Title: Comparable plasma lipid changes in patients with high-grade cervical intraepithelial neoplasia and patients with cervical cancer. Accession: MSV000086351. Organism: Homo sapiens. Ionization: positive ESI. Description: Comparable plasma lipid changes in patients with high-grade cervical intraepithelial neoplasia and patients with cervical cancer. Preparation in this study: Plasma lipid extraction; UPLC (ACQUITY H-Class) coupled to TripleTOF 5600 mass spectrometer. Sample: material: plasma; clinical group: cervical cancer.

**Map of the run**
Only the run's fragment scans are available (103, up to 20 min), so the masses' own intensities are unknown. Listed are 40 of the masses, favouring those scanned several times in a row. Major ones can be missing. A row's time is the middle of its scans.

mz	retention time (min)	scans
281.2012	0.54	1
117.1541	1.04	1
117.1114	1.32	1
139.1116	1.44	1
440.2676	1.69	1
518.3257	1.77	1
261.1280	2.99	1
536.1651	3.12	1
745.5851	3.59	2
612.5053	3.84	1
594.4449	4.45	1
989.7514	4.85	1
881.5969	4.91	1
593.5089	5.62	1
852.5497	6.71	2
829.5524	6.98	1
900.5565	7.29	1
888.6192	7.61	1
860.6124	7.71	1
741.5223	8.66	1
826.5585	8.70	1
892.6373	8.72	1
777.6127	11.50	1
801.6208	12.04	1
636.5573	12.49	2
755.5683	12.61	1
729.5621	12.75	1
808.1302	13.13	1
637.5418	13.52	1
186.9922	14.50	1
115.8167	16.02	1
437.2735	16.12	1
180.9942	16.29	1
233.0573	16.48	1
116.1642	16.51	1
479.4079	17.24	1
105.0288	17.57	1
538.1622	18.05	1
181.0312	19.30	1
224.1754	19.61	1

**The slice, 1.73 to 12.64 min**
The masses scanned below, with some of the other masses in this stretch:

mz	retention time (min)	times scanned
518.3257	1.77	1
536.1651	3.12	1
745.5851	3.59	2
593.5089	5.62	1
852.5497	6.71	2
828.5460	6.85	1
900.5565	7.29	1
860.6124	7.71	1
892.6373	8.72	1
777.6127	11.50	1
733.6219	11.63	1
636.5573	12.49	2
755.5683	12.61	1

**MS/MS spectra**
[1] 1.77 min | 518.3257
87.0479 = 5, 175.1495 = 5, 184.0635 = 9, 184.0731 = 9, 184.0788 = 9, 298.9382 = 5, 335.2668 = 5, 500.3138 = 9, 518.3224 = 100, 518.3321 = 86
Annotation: A weak lead: LPC 18:3, C26H48NO7P, [M+H]+.

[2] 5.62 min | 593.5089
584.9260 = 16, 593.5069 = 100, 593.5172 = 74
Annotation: Likely inorganic or metal-containing ion. A better scan would help confirm this.

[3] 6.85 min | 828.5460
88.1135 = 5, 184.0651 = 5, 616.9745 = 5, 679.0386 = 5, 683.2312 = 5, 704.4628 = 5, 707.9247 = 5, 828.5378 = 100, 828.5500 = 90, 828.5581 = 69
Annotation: Best ion formula, uncertain: C48H79NO8P+. A better scan would help confirm this.

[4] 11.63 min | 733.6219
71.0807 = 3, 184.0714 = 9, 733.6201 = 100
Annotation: Best ion formula, uncertain: C41H86N2O6P+.

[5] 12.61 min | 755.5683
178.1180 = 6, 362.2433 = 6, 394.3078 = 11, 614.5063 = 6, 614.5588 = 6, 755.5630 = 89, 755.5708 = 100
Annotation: A weak lead: PE-Cer 40:4;O3, C42H79N2O7P, [M+H]+.
Assigned peaks:
- 755.5708 = precursor
- 755.5630 = precursor
- 362.2433 = C18H37NO4P+

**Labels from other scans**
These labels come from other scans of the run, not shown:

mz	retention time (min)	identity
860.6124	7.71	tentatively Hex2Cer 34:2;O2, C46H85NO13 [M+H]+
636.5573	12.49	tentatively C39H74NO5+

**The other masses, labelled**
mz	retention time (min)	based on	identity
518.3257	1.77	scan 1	tentatively LPC 18:3, C26H48NO7P [M+H]+
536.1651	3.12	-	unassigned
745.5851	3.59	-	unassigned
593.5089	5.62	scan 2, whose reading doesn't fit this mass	unassigned
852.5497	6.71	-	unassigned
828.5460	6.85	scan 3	tentatively C48H79NO8P+
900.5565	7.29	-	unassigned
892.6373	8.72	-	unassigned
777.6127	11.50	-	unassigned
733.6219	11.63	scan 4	tentatively C41H86N2O6P+
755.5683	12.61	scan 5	tentatively PE-Cer 40:4;O3, C42H79N2O7P [M+H]+